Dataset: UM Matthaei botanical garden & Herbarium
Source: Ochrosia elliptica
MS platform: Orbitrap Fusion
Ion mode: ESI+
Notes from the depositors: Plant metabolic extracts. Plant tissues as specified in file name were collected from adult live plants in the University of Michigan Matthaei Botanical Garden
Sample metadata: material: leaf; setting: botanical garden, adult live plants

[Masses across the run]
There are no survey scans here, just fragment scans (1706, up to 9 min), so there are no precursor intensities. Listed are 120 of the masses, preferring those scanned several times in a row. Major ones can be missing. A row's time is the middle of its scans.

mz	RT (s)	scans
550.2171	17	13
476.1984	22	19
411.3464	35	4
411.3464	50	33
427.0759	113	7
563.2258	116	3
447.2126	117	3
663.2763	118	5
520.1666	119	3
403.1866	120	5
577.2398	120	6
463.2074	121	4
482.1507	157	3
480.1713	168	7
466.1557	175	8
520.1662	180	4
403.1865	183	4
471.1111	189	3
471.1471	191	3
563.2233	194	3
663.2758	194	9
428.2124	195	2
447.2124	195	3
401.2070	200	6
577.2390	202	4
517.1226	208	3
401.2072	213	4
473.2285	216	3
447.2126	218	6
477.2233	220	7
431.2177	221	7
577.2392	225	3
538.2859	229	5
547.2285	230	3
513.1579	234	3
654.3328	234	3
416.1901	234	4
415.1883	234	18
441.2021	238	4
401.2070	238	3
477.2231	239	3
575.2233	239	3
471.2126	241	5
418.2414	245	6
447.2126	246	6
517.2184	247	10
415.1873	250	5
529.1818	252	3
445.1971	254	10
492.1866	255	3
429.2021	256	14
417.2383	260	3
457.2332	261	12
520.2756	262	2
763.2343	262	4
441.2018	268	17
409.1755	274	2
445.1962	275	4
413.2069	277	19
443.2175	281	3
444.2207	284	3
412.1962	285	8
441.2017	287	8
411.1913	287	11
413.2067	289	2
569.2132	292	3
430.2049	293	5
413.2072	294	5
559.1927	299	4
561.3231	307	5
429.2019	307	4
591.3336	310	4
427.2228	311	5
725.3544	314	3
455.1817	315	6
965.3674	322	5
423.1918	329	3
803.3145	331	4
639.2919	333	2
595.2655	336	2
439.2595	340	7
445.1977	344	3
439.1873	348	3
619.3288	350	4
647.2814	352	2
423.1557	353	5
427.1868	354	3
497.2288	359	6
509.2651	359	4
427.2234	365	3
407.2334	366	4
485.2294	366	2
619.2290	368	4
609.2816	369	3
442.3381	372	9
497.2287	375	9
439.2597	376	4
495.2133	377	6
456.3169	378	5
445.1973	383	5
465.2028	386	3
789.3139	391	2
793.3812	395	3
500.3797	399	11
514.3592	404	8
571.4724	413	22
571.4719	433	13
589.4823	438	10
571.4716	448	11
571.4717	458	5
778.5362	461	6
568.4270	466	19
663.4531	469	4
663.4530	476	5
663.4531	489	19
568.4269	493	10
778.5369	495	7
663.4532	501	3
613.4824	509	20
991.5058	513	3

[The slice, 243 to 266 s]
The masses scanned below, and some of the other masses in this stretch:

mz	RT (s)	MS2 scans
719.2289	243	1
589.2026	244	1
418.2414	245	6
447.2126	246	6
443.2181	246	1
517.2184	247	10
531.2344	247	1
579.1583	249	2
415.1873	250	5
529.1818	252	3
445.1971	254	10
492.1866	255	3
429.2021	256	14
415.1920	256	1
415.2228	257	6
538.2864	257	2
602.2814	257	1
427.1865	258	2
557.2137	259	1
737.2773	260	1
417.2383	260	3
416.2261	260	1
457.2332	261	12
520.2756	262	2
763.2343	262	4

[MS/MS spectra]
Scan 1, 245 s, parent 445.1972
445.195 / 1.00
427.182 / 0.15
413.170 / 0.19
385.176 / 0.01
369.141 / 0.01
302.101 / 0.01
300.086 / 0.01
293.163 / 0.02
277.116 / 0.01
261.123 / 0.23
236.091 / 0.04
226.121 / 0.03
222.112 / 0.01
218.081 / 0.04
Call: [M+H]+ of C23H28N2O7; a weak lead is COC(=O)C1=COC(C)C2CN3CCC4(C(=O)N(O)c5cc(OC)c(OC)cc54)C3CC12 or something close to it. (p = 0.50).
Possible structures for C23H28N2O7 [M+H]+ (probability): COC(=O)C1=COC(C)C2CN3CCC4(C(=O)N(O)c5cc(OC)c(OC)cc54)C3CC12 0.26 | COC(=O)C1=COC(C)C2CN3CCC4(OC3CC12)C(=O)Nc1cc(OC)c(OC)cc14 0.03 | something else 0.71
Fragment ions: 445.195: C23H29N2O7+ (precursor) | 413.170: C22H25N2O6+ | 385.176: C21H25N2O5+ | 302.101: C16H16NO5+ | 300.086: C16H14NO5+ | 261.123: C14H17N2O3+ | 236.091: C12H14NO4+ | 226.121: C12H18O4+• | 222.112: C12H16NO3+ | 218.081: C12H12NO3+

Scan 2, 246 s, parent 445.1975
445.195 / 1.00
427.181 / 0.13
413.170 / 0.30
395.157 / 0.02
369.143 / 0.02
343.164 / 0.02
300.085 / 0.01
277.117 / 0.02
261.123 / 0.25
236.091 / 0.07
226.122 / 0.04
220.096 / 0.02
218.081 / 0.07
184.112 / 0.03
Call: [M+H]+ of C23H28N2O7; a weak lead is COC(=O)C1=COC(C)C2CN3CCC4(C(=O)N(O)c5cc(OC)c(OC)cc54)C3CC12 or something close to it. (p = 0.50).
Possible structures for C23H28N2O7 [M+H]+ (probability): COC(=O)C1=COC(C)C2CN3CCC4(C(=O)N(O)c5cc(OC)c(OC)cc54)C3CC12 0.26 | COC(=O)C1=COC(C)C2CN3CCC4(OC3CC12)C(=O)Nc1cc(OC)c(OC)cc14 0.03 | something else 0.71
Fragment ions: 445.195: C23H29N2O7+ (precursor) | 413.170: C22H25N2O6+ | 343.164: C19H23N2O4+ | 261.123: C14H17N2O3+ | 236.091: C12H14NO4+ | 226.122: C15H16NO+ | 218.081: C12H12NO3+ | 184.112: C13H14N+

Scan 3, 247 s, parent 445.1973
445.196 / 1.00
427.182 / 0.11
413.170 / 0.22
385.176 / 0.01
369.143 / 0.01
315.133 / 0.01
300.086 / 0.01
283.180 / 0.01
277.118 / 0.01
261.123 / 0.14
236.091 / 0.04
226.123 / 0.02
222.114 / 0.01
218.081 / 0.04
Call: [M+H]+ of C23H28N2O7; a weak lead is COC(=O)C1=COC(C)C2CN3CCC4(C(=O)N(O)c5cc(OC)c(OC)cc54)C3CC12 or something close to it. (p = 0.50).
Possible structures for C23H28N2O7 [M+H]+ (probability): COC(=O)C1=COC(C)C2CN3CCC4(C(=O)N(O)c5cc(OC)c(OC)cc54)C3CC12 0.26 | COC(=O)C1=COC(C)C2CN3CCC4(OC3CC12)C(=O)Nc1cc(OC)c(OC)cc14 0.03 | something else 0.71
Fragment ions: 445.196: C23H29N2O7+ (precursor) | 413.170: C22H25N2O6+ | 385.176: C21H25N2O5+ | 300.086: C16H14NO5+ | 261.123: C14H17N2O3+ | 236.091: C12H14NO4+ | 226.123: C15H16NO+ | 218.081: C12H12NO3+

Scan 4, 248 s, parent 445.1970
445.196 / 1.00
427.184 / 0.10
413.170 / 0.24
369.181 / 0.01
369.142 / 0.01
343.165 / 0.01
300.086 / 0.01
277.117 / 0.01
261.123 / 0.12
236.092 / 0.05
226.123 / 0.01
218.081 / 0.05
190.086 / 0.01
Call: [M+H]+ of C23H28N2O7; a weak lead is COC(=O)C1=COC(C)C2CN3CCC4(C(=O)N(O)c5cc(OC)c(OC)cc54)C3CC12 or something close to it. (p = 0.50).
Possible structures for C23H28N2O7 [M+H]+ (probability): COC(=O)C1=COC(C)C2CN3CCC4(C(=O)N(O)c5cc(OC)c(OC)cc54)C3CC12 0.26 | COC(=O)C1=COC(C)C2CN3CCC4(OC3CC12)C(=O)Nc1cc(OC)c(OC)cc14 0.03 | something else 0.71
Fragment ions: 445.196: C23H29N2O7+ (precursor) | 413.170: C22H25N2O6+ | 300.086: C16H14NO5+ | 277.117: C14H17N2O4+ | 261.123: C14H17N2O3+ | 236.092: C12H14NO4+ | 226.123: C15H16NO+ | 218.081: C12H12NO3+ | 190.086: C11H12NO2+

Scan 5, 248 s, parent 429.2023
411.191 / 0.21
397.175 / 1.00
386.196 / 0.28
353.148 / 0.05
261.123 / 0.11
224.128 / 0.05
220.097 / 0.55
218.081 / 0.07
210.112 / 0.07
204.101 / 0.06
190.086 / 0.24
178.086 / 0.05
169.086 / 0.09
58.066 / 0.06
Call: Neutral losses: H2O to 411.191, CH4O to 397.175, HNCO to 386.196. Formula candidates: C23H29N2O6+ 0.88. The first would be C23H28N2O6 as [M+H]+. If C23H29N2O6+: peaks explained: 411.191 C23H27N2O5+, 397.175 C22H25N2O5+, 386.196 C22H28NO5+, 261.123 C14H17N2O3+, 224.128 C12H18NO3+, 220.097 C12H14NO3+, 218.081 C12H12NO3+, 210.112 C11H16NO3+, 204.101 C12H14NO2+, 190.086 C11H12NO2+, 178.086 C10H12NO2+, 169.086 C9H13O3+, 58.066 C3H8N+. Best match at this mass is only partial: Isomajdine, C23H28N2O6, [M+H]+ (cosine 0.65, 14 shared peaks).

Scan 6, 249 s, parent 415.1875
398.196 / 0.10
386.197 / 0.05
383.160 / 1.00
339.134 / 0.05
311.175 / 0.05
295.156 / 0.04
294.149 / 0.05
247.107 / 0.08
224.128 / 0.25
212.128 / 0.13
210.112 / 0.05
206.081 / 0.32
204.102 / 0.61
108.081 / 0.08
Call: By mass alone: 108.081 C7H10N+. Formula candidates: C22H27N2O6+ 0.14. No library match.

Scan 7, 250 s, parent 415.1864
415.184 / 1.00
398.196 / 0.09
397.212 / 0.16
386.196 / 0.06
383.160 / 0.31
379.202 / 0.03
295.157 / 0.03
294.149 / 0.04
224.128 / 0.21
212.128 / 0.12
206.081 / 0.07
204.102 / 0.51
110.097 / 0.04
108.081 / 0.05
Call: Likely formula C22H26N2O6 ([M+H]+, ion C22H27N2O6+). (p = 0.91).
Fragment ions: 415.184: C22H27N2O6+ (precursor) | 383.160: C21H23N2O5+ | 294.149: C19H20NO2+ | 224.128: C12H18NO3+ | 212.128: C11H18NO3+ | 206.081: C11H12NO3+ | 204.102: C12H14NO2+ | 110.097: C7H12N+ | 108.081: C7H10N+

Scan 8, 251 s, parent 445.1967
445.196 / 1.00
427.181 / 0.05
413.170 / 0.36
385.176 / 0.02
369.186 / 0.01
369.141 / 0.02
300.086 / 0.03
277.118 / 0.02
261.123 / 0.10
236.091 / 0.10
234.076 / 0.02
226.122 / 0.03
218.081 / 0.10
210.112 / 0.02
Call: Likely formula C23H28N2O7 ([M+H]+, ion C23H29N2O7+). (p = 0.94).
Fragment ions: 445.196: C23H29N2O7+ (precursor) | 413.170: C22H25N2O6+ | 385.176: C21H25N2O5+ | 300.086: C16H14NO5+ | 277.118: C14H17N2O4+ | 261.123: C14H17N2O3+ | 236.091: C12H14NO4+ | 234.076: C12H12NO4+ | 226.122: C15H16NO+ | 218.081: C12H12NO3+ | 210.112: C11H16NO3+

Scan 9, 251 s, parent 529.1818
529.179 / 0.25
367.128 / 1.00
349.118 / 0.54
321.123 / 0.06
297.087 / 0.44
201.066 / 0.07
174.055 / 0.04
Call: Ion formula probably C26H29N2O10+. This scan alone may not settle the call. (p = 0.84).
Fragment ions: 529.179: C26H29N2O10+ (precursor) | 367.128: C20H19N2O5+ | 349.118: C20H17N2O4+ | 321.123: C19H17N2O3+ | 297.087: C16H13N2O4+ | 201.066: C11H9N2O2+ | 174.055: C10H8NO2+

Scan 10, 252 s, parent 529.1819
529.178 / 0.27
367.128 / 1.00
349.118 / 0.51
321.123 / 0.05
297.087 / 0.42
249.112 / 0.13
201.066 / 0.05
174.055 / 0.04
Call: Ion formula probably C26H29N2O10+. This scan alone may not settle the call. (p = 0.87).
Fragment ions: 529.178: C26H29N2O10+ (precursor) | 367.128: C20H19N2O5+ | 349.118: C20H17N2O4+ | 321.123: C19H17N2O3+ | 297.087: C16H13N2O4+ | 249.112: C14H17O4+ | 201.066: C11H9N2O2+

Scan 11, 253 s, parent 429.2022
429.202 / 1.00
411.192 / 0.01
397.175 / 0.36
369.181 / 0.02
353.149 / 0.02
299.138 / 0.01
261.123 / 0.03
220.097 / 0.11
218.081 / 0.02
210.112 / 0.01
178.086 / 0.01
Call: Likely Carapanaubine, COC(=O)C1=COC(C)C2CN3CCC4(C(=O)Nc5cc(OC)c(OC)cc54)C3CC12 or a close isomer (C23H28N2O6, [M+H]+). (p = 0.80). Class: Indoles and derivatives.
Possible structures for C23H28N2O6 [M+H]+ (probability): Carapanaubine, COC(=O)C1=COC(C)C2CN3CCC4(C(=O)Nc5cc(OC)c(OC)cc54)C3CC12 0.35 | Isomajdine, COC(=O)C1=COC(C)C2CN3CCC4(C(=O)Nc5c4ccc(OC)c5OC)C3CC12 0.25 | something else 0.40
Fragment ions: 429.202: C23H29N2O6+ (precursor) | 397.175: C22H25N2O5+ | 369.181: C21H25N2O4+ | 353.149: C20H21N2O4+ | 261.123: C14H17N2O3+ | 220.097: C12H14NO3+ | 218.081: C12H12NO3+

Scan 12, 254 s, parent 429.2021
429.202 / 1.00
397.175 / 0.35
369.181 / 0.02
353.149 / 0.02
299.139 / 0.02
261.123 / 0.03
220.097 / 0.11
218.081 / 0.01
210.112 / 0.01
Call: Likely Carapanaubine, COC(=O)C1=COC(C)C2CN3CCC4(C(=O)Nc5cc(OC)c(OC)cc54)C3CC12 or a close isomer (C23H28N2O6, [M+H]+). (p = 0.80). Class: Indoles and derivatives.
Possible structures for C23H28N2O6 [M+H]+ (probability): Carapanaubine, COC(=O)C1=COC(C)C2CN3CCC4(C(=O)Nc5cc(OC)c(OC)cc54)C3CC12 0.35 | Isomajdine, COC(=O)C1=COC(C)C2CN3CCC4(C(=O)Nc5c4ccc(OC)c5OC)C3CC12 0.25 | something else 0.40
Fragment ions: 429.202: C23H29N2O6+ (precursor) | 397.175: C22H25N2O5+ | 369.181: C21H25N2O4+ | 353.149: C20H21N2O4+ | 299.139: C17H19N2O3+ | 261.123: C14H17N2O3+ | 220.097: C12H14NO3+ | 218.081: C12H12NO3+ | 210.112: C11H16NO3+

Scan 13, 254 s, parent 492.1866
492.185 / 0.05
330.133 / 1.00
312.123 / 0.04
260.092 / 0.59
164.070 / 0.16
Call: [M+H]+ of C24H29NO10; a weak lead is Demethylisoalangiside, C=CC1C(OC2OC(CO)C(O)C(O)C2O)OC=C2C(=O)N3CCc4cc(O)c(O)cc4C3CC21 or something close to it. (p = 0.52). Class: Organooxygen compounds.
Possible structures for C24H29NO10 [M+H]+ (probability): Demethylisoalangiside, C=CC1C(OC2OC(CO)C(O)C(O)C2O)OC=C2C(=O)N3CCc4cc(O)c(O)cc4C3CC21 0.41 | something else 0.59
Fragment ions: 492.185: C24H30NO10+ (precursor) | 330.133: C18H20NO5+ | 260.092: C14H14NO4+ | 164.070: C9H10NO2+

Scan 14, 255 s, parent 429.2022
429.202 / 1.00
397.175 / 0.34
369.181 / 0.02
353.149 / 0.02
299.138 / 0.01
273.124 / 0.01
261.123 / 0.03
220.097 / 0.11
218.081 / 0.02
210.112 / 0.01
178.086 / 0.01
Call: Likely Carapanaubine, COC(=O)C1=COC(C)C2CN3CCC4(C(=O)Nc5cc(OC)c(OC)cc54)C3CC12 or a close isomer (C23H28N2O6, [M+H]+). (p = 0.80). Class: Indoles and derivatives.
Possible structures for C23H28N2O6 [M+H]+ (probability): Carapanaubine, COC(=O)C1=COC(C)C2CN3CCC4(C(=O)Nc5cc(OC)c(OC)cc54)C3CC12 0.35 | Isomajdine, COC(=O)C1=COC(C)C2CN3CCC4(C(=O)Nc5c4ccc(OC)c5OC)C3CC12 0.25 | something else 0.40
Fragment ions: 429.202: C23H29N2O6+ (precursor) | 397.175: C22H25N2O5+ | 369.181: C21H25N2O4+ | 353.149: C20H21N2O4+ | 261.123: C14H17N2O3+ | 220.097: C12H14NO3+ | 218.081: C12H12NO3+

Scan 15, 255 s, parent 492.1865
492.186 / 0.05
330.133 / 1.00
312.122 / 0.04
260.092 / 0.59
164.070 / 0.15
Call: [M+H]+ of C24H29NO10; a weak lead is Demethylisoalangiside, C=CC1C(OC2OC(CO)C(O)C(O)C2O)OC=C2C(=O)N3CCc4cc(O)c(O)cc4C3CC21 or something close to it. (p = 0.52). Class: Organooxygen compounds.
Possible structures for C24H29NO10 [M+H]+ (probability): Demethylisoalangiside, C=CC1C(OC2OC(CO)C(O)C(O)C2O)OC=C2C(=O)N3CCc4cc(O)c(O)cc4C3CC21 0.41 | something else 0.59
Fragment ions: 492.186: C24H30NO10+ (precursor) | 330.133: C18H20NO5+ | 260.092: C14H14NO4+ | 164.070: C9H10NO2+

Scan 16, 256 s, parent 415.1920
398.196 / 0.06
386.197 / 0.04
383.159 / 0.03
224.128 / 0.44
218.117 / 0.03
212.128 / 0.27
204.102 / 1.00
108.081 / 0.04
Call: Ion formula probably C18H32NaO9+. This scan alone may not settle the call.

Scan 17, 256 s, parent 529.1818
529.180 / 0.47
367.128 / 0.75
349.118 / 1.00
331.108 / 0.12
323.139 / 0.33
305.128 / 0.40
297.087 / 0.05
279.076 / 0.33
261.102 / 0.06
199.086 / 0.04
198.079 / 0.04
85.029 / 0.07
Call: Likely formula C26H28N2O10 ([M+H]+, ion C26H29N2O10+). (p = 0.72).
Fragment ions: 529.180: C26H29N2O10+ (precursor) | 367.128: C20H19N2O5+ | 349.118: C20H17N2O4+ | 331.108: C20H15N2O3+ | 323.139: C19H19N2O3+ | 305.128: C19H17N2O2+ | 297.087: C16H13N2O4+ | 279.076: C16H11N2O3+ | 261.102: C17H13N2O+ | 199.086: C12H11N2O+ | 85.029: C4H5O2+

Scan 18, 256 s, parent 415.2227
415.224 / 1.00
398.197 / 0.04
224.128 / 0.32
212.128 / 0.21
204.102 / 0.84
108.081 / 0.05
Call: Likely formula C23H30N2O5 ([M+H]+, ion C23H31N2O5+). (p = 0.99). Class: Corynanthean-type alkaloids.
Possible structures for C23H30N2O5 [M+H]+ (probability): Seredine, COC(=O)C1C(O)CCC2CN3CCc4c([nH]c5cc(OC)c(OC)cc45)C3CC21 0.10 | CC=C1CN2CCc3c([nH]c4cc(OC)c(OC)cc34)C2CC1C(CO)C(=O)OC (in silico) 0.09 | something else 0.81
Fragment ions: 415.224: C23H31N2O5+ (precursor) | 398.197: C23H28NO5+ | 224.128: C12H18NO3+ | 212.128: C11H18NO3+ | 204.102: C12H14NO2+ | 108.081: C7H10N+

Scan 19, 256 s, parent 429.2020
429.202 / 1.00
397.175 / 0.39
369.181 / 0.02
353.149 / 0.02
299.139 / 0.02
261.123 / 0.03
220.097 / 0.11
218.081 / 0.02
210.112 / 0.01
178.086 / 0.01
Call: Likely Carapanaubine, COC(=O)C1=COC(C)C2CN3CCC4(C(=O)Nc5cc(OC)c(OC)cc54)C3CC12 or a close isomer (C23H28N2O6, [M+H]+). (p = 0.80). Class: Indoles and derivatives.
Possible structures for C23H28N2O6 [M+H]+ (probability): Carapanaubine, COC(=O)C1=COC(C)C2CN3CCC4(C(=O)Nc5cc(OC)c(OC)cc54)C3CC12 0.35 | Isomajdine, COC(=O)C1=COC(C)C2CN3CCC4(C(=O)Nc5c4ccc(OC)c5OC)C3CC12 0.25 | something else 0.40
Fragment ions: 429.202: C23H29N2O6+ (precursor) | 397.175: C22H25N2O5+ | 369.181: C21H25N2O4+ | 353.149: C20H21N2O4+ | 299.139: C17H19N2O3+ | 261.123: C14H17N2O3+ | 220.097: C12H14NO3+ | 218.081: C12H12NO3+

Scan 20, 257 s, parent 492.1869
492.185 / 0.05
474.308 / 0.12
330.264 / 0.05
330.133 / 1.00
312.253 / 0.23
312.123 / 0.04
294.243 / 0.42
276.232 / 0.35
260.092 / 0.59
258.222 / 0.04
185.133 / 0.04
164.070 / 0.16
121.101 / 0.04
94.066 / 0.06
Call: [M+H]+ of C24H29NO10; a weak lead is Demethylisoalangiside, C=CC1C(OC2OC(CO)C(O)C(O)C2O)OC=C2C(=O)N3CCc4cc(O)c(O)cc4C3CC21 or something close to it. (p = 0.51). Class: Organooxygen compounds.
Possible structures for C24H29NO10 [M+H]+ (probability): Demethylisoalangiside, C=CC1C(OC2OC(CO)C(O)C(O)C2O)OC=C2C(=O)N3CCc4cc(O)c(O)cc4C3CC21 0.41 | something else 0.59
Fragment ions: 492.185: C24H30NO10+ (precursor) | 330.133: C18H20NO5+ | 260.092: C14H14NO4+ | 164.070: C9H10NO2+ | 121.101: C9H13+ | 94.066: C6H8N+

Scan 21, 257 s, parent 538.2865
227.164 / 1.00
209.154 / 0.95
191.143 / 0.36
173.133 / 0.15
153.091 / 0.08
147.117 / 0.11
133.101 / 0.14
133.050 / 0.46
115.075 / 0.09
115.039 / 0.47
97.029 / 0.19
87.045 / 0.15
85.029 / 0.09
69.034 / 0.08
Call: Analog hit: a known compound | CC1CCC2(O1)C(C)(C)CC(OC1OC(COC3OCC(O)(CO)C3O)C(O)C(O)C1O)CC2(C)O | [M+NH4]+ | delta -2.0157 | -H2. So [M+NH4]+ of C24H40O12. The formula is firmer than the structure.
Fragment ions: 227.164: C13H23O3+ | 209.154: C13H21O2+ | 191.143: C13H19O+ | 173.133: C13H17+ | 153.091: C9H13O2+ | 133.101: C10H13+ | 133.050: C5H9O4+ | 115.039: C5H7O3+ | 97.029: C5H5O2+ | 87.045: C4H7O2+ | 85.029: C4H5O2+ | 69.034: C4H5O+

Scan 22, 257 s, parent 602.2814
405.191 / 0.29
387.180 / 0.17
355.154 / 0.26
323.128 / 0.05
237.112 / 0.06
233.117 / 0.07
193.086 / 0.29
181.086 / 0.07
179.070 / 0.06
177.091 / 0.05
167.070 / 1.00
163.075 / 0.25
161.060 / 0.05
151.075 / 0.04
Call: [M+NH4]+ of C28H40O13; a weak lead is COc1cc(CC(CO)C(COC2OC(CO)C(O)C(O)C2O)Cc2cc(OC)c(O)c(OC)c2)cc(OC)c1O or something close to it. (p = 0.51). Class: Lignan glycosides.
Possible structures for C28H40O13 [M+NH4]+ (probability): COc1cc(CC(CO)C(COC2OC(CO)C(O)C(O)C2O)Cc2cc(OC)c(O)c(OC)c2)cc(OC)c1O 0.23 | COCC(Cc1cc(OC)c(O)c(OC)c1)C(COC1OC(CO)C(O)C(O)C1O)Cc1cc(O)c(O)c(OC)c1 0.04 | COc1cc(CC(CO)C(CO)Cc2cc(OC)c(OC3OC(CO)C(O)C(O)C3O)c(OC)c2)cc(OC)c1O 0.03 | something else 0.70
Fragment ions: 405.191: C22H29O7+ | 323.128: C20H19O4+ | 237.112: C13H17O4+ | 233.117: C14H17O3+ | 193.086: C11H13O3+ | 181.086: C10H13O3+ | 179.070: C10H11O3+ | 177.091: C11H13O2+ | 167.070: C9H11O3+ | 163.075: C10H11O2+ | 161.060: C10H9O2+ | 151.075: C9H11O2+

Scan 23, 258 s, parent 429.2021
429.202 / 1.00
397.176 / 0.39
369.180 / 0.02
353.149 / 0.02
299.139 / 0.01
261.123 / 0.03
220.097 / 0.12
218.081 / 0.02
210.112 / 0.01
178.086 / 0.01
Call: Likely Carapanaubine, COC(=O)C1=COC(C)C2CN3CCC4(C(=O)Nc5cc(OC)c(OC)cc54)C3CC12 or a close isomer (C23H28N2O6, [M+H]+). (p = 0.80). Class: Indoles and derivatives.
Possible structures for C23H28N2O6 [M+H]+ (probability): Carapanaubine, COC(=O)C1=COC(C)C2CN3CCC4(C(=O)Nc5cc(OC)c(OC)cc54)C3CC12 0.35 | Isomajdine, COC(=O)C1=COC(C)C2CN3CCC4(C(=O)Nc5c4ccc(OC)c5OC)C3CC12 0.25 | something else 0.40
Fragment ions: 429.202: C23H29N2O6+ (precursor) | 397.176: C22H25N2O5+ | 369.180: C21H25N2O4+ | 353.149: C20H21N2O4+ | 261.123: C14H17N2O3+ | 220.097: C12H14NO3+ | 218.081: C12H12NO3+

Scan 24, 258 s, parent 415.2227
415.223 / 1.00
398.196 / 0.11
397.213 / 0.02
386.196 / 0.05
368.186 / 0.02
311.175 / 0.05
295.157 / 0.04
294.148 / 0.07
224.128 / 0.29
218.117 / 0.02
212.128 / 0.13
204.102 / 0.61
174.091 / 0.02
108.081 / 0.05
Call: Likely formula C23H30N2O5 ([M+H]+, ion C23H31N2O5+). (p = 0.97). Class: Corynanthean-type alkaloids.
Possible structures for C23H30N2O5 [M+H]+ (probability): Seredine, COC(=O)C1C(O)CCC2CN3CCc4c([nH]c5cc(OC)c(OC)cc45)C3CC21 0.10 | CC=C1CN2CCc3c([nH]c4cc(OC)c(OC)cc34)C2CC1C(CO)C(=O)OC (in silico) 0.09 | something else 0.81
Fragment ions: 415.223: C23H31N2O5+ (precursor) | 398.196: C23H28NO5+ | 386.196: C22H28NO5+ | 311.175: C19H23N2O2+ | 294.148: C19H20NO2+ | 224.128: C12H18NO3+ | 212.128: C11H18NO3+ | 204.102: C12H14NO2+ | 108.081: C7H10N+

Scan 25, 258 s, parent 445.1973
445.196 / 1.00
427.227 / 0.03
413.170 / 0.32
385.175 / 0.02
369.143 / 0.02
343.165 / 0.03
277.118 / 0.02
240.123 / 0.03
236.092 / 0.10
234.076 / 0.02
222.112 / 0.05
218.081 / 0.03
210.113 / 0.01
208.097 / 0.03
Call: Likely formula C23H28N2O7 ([M+H]+, ion C23H29N2O7+). (p = 0.95).
Fragment ions: 445.196: C23H29N2O7+ (precursor) | 413.170: C22H25N2O6+ | 385.175: C21H25N2O5+ | 343.165: C19H23N2O4+ | 277.118: C14H17N2O4+ | 240.123: C12H18NO4+ | 236.092: C12H14NO4+ | 234.076: C12H12NO4+ | 222.112: C12H16NO3+ | 218.081: C12H12NO3+ | 210.113: C11H16NO3+ | 208.097: C11H14NO3+

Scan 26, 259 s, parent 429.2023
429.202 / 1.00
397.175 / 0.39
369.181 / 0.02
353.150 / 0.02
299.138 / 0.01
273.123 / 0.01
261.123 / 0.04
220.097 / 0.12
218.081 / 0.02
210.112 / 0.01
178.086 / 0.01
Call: Likely Carapanaubine, COC(=O)C1=COC(C)C2CN3CCC4(C(=O)Nc5cc(OC)c(OC)cc54)C3CC12 or a close isomer (C23H28N2O6, [M+H]+). (p = 0.80). Class: Indoles and derivatives.
Possible structures for C23H28N2O6 [M+H]+ (probability): Carapanaubine, COC(=O)C1=COC(C)C2CN3CCC4(C(=O)Nc5cc(OC)c(OC)cc54)C3CC12 0.35 | Isomajdine, COC(=O)C1=COC(C)C2CN3CCC4(C(=O)Nc5c4ccc(OC)c5OC)C3CC12 0.25 | something else 0.40
Fragment ions: 429.202: C23H29N2O6+ (precursor) | 397.175: C22H25N2O5+ | 369.181: C21H25N2O4+ | 353.150: C20H21N2O4+ | 261.123: C14H17N2O3+ | 220.097: C12H14NO3+ | 218.081: C12H12NO3+

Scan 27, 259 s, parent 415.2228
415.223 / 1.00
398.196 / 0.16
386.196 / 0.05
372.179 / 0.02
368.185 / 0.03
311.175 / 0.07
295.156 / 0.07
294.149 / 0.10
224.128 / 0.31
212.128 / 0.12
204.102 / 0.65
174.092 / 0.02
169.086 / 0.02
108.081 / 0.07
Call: Likely formula C23H30N2O5 ([M+H]+, ion C23H31N2O5+). (p = 0.96). Class: Corynanthean-type alkaloids.
Possible structures for C23H30N2O5 [M+H]+ (probability): Seredine, COC(=O)C1C(O)CCC2CN3CCc4c([nH]c5cc(OC)c(OC)cc45)C3CC21 0.10 | CC=C1CN2CCc3c([nH]c4cc(OC)c(OC)cc34)C2CC1C(CO)C(=O)OC (in silico) 0.09 | something else 0.81
Fragment ions: 415.223: C23H31N2O5+ (precursor) | 398.196: C23H28NO5+ | 386.196: C22H28NO5+ | 311.175: C19H23N2O2+ | 295.156: C19H21NO2+• | 294.149: C19H20NO2+ | 224.128: C12H18NO3+ | 212.128: C11H18NO3+ | 204.102: C12H14NO2+ | 108.081: C7H10N+

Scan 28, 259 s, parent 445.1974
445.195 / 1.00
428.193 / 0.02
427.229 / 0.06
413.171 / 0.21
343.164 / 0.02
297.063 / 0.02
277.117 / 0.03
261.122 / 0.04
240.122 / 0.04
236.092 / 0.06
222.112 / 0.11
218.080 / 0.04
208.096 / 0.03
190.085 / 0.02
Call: Likely formula C23H28N2O7 ([M+H]+, ion C23H29N2O7+). (p = 0.91).
Fragment ions: 445.195: C23H29N2O7+ (precursor) | 413.171: C22H25N2O6+ | 343.164: C19H23N2O4+ | 277.117: C14H17N2O4+ | 261.122: C14H17N2O3+ | 236.092: C12H14NO4+ | 222.112: C12H16NO3+

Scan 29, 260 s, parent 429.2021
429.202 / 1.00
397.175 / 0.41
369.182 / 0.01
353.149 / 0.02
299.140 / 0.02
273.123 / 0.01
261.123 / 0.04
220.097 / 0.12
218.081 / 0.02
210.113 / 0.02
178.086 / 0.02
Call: Likely Carapanaubine, COC(=O)C1=COC(C)C2CN3CCC4(C(=O)Nc5cc(OC)c(OC)cc54)C3CC12 or a close isomer (C23H28N2O6, [M+H]+). (p = 0.80). Class: Indoles and derivatives.
Possible structures for C23H28N2O6 [M+H]+ (probability): Carapanaubine, COC(=O)C1=COC(C)C2CN3CCC4(C(=O)Nc5cc(OC)c(OC)cc54)C3CC12 0.35 | Isomajdine, COC(=O)C1=COC(C)C2CN3CCC4(C(=O)Nc5c4ccc(OC)c5OC)C3CC12 0.25 | something else 0.40
Fragment ions: 429.202: C23H29N2O6+ (precursor) | 397.175: C22H25N2O5+ | 353.149: C20H21N2O4+ | 299.140: C17H19N2O3+ | 261.123: C14H17N2O3+ | 220.097: C12H14NO3+ | 218.081: C12H12NO3+ | 210.113: C11H16NO3+

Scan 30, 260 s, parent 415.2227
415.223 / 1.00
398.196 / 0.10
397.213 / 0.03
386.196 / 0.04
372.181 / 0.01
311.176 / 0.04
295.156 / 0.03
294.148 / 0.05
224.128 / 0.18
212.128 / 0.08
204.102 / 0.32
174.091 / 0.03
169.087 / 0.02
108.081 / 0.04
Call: Composition C23H31N2O5+; not identified further. (p = 1.00). Class: Corynanthean-type alkaloids.
Fragment ions: 415.223: C23H31N2O5+ (precursor) | 398.196: C23H28NO5+ | 397.213: C23H29N2O4+ | 386.196: C22H28NO5+ | 372.181: C21H26NO5+ | 311.176: C19H23N2O2+ | 294.148: C19H20NO2+ | 224.128: C12H18NO3+ | 212.128: C11H18NO3+ | 204.102: C12H14NO2+ | 174.091: C11H12NO+ | 169.087: C9H13O3+ | 108.081: C7H10N+

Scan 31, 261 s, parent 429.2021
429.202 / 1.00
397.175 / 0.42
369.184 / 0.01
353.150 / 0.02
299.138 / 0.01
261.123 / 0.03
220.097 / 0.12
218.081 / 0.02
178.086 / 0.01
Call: Likely Carapanaubine, COC(=O)C1=COC(C)C2CN3CCC4(C(=O)Nc5cc(OC)c(OC)cc54)C3CC12 or a close isomer (C23H28N2O6, [M+H]+). (p = 0.80). Class: Indoles and derivatives.
Possible structures for C23H28N2O6 [M+H]+ (probability): Carapanaubine, COC(=O)C1=COC(C)C2CN3CCC4(C(=O)Nc5cc(OC)c(OC)cc54)C3CC12 0.35 | Isomajdine, COC(=O)C1=COC(C)C2CN3CCC4(C(=O)Nc5c4ccc(OC)c5OC)C3CC12 0.25 | something else 0.40
Fragment ions: 429.202: C23H29N2O6+ (precursor) | 397.175: C22H25N2O5+ | 353.150: C20H21N2O4+ | 261.123: C14H17N2O3+ | 220.097: C12H14NO3+

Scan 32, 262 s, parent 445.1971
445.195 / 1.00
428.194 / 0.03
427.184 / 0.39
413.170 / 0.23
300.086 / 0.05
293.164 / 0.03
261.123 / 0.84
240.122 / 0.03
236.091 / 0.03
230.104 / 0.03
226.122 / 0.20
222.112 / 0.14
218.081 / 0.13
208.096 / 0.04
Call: Likely formula C23H28N2O7 ([M+H]+, ion C23H29N2O7+). (p = 0.96).
Possible structures for C23H28N2O7 [M+H]+ (probability): COC(=O)C1=COC(C)C2CN3CCC4(C(=O)N(O)c5cc(OC)c(OC)cc54)C3CC12 0.26 | COC(=O)C1=COC(C)C2CN3CCC4(OC3CC12)C(=O)Nc1cc(OC)c(OC)cc14 0.03 | something else 0.71
Fragment ions: 445.195: C23H29N2O7+ (precursor) | 413.170: C22H25N2O6+ | 300.086: C16H14NO5+ | 293.164: C19H21N2O+ | 261.123: C14H17N2O3+ | 226.122: C15H16NO+ | 222.112: C12H16NO3+ | 218.081: C12H12NO3+

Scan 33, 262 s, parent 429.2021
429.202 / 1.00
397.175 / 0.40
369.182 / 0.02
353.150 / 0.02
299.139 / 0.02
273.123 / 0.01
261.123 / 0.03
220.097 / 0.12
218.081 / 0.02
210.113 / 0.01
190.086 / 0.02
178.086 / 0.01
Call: Likely Carapanaubine, COC(=O)C1=COC(C)C2CN3CCC4(C(=O)Nc5cc(OC)c(OC)cc54)C3CC12 or a close isomer (C23H28N2O6, [M+H]+). (p = 0.80). Class: Indoles and derivatives.
Possible structures for C23H28N2O6 [M+H]+ (probability): Carapanaubine, COC(=O)C1=COC(C)C2CN3CCC4(C(=O)Nc5cc(OC)c(OC)cc54)C3CC12 0.35 | Isomajdine, COC(=O)C1=COC(C)C2CN3CCC4(C(=O)Nc5c4ccc(OC)c5OC)C3CC12 0.25 | something else 0.40
Fragment ions: 429.202: C23H29N2O6+ (precursor) | 397.175: C22H25N2O5+ | 353.150: C20H21N2O4+ | 299.139: C17H19N2O3+ | 261.123: C14H17N2O3+ | 220.097: C12H14NO3+ | 218.081: C12H12NO3+ | 190.086: C11H12NO2+

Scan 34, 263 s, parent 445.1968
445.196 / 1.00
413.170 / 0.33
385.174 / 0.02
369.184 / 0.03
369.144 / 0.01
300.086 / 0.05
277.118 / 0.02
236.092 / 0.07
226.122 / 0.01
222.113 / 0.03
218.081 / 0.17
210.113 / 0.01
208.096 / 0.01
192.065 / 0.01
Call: Likely formula C23H28N2O7 ([M+H]+, ion C23H29N2O7+). (p = 0.95).
Fragment ions: 445.196: C23H29N2O7+ (precursor) | 413.170: C22H25N2O6+ | 385.174: C21H25N2O5+ | 300.086: C16H14NO5+ | 277.118: C14H17N2O4+ | 236.092: C12H14NO4+ | 222.113: C12H16NO3+ | 218.081: C12H12NO3+ | 208.096: C11H14NO3+

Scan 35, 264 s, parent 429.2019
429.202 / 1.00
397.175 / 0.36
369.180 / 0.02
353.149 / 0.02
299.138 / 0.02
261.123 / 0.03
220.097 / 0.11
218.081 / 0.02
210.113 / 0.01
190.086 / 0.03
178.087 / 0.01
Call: Likely Carapanaubine, COC(=O)C1=COC(C)C2CN3CCC4(C(=O)Nc5cc(OC)c(OC)cc54)C3CC12 or a close isomer (C23H28N2O6, [M+H]+). (p = 0.80). Class: Indoles and derivatives.
Possible structures for C23H28N2O6 [M+H]+ (probability): Carapanaubine, COC(=O)C1=COC(C)C2CN3CCC4(C(=O)Nc5cc(OC)c(OC)cc54)C3CC12 0.35 | Isomajdine, COC(=O)C1=COC(C)C2CN3CCC4(C(=O)Nc5c4ccc(OC)c5OC)C3CC12 0.25 | something else 0.40
Fragment ions: 429.202: C23H29N2O6+ (precursor) | 397.175: C22H25N2O5+ | 369.180: C21H25N2O4+ | 353.149: C20H21N2O4+ | 299.138: C17H19N2O3+ | 261.123: C14H17N2O3+ | 220.097: C12H14NO3+ | 218.081: C12H12NO3+ | 210.113: C11H16NO3+ | 190.086: C11H12NO2+

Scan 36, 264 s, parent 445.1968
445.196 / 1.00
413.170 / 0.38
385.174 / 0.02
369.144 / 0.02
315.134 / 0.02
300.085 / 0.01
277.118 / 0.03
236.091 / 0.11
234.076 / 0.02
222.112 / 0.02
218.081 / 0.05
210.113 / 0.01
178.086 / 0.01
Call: Likely formula C23H28N2O7 ([M+H]+, ion C23H29N2O7+). (p = 0.96).
Fragment ions: 445.196: C23H29N2O7+ (precursor) | 413.170: C22H25N2O6+ | 385.174: C21H25N2O5+ | 369.144: C20H21N2O5+ | 315.134: C17H19N2O4+ | 277.118: C14H17N2O4+ | 236.091: C12H14NO4+ | 234.076: C12H12NO4+ | 222.112: C12H16NO3+ | 218.081: C12H12NO3+

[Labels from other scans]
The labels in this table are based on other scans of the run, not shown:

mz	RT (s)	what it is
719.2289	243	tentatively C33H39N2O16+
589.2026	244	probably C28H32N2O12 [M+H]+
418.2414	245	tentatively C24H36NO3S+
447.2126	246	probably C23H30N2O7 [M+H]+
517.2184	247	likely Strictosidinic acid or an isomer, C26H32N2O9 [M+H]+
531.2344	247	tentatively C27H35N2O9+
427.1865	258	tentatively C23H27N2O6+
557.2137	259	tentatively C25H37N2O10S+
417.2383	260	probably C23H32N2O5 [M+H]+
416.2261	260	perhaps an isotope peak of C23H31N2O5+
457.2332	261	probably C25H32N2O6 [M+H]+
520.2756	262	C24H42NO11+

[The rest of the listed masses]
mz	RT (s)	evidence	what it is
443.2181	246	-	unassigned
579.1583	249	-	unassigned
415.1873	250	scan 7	probably C22H26N2O6 [M+H]+
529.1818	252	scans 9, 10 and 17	probably C26H28N2O10 [M+H]+
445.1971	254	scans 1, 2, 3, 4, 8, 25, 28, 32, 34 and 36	tentatively COC(=O)C1=COC(C)C2CN3CCC4(C(=O)N(O)c5cc(OC)c(OC)cc54)C3CC12 or an isomer, C23H28N2O7 [M+H]+
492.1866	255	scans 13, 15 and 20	tentatively Demethylisoalangiside or an isomer, C24H29NO10 [M+H]+
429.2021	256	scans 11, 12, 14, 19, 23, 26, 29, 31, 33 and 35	likely Carapanaubine or an isomer, C23H28N2O6 [M+H]+
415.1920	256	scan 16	tentatively C18H32NaO9+
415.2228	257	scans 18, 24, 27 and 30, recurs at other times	probably C23H30N2O5 [M+H]+ (perhaps background, or a peak's tail)
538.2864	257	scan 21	probably C24H40O12 [M+NH4]+
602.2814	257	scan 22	tentatively COc1cc(CC(CO)C(COC2OC(CO)C(O)C(O)C2O)Cc2cc(OC)c(O)c(OC)c2)cc(OC)c1O or an isomer, C28H40O13 [M+NH4]+
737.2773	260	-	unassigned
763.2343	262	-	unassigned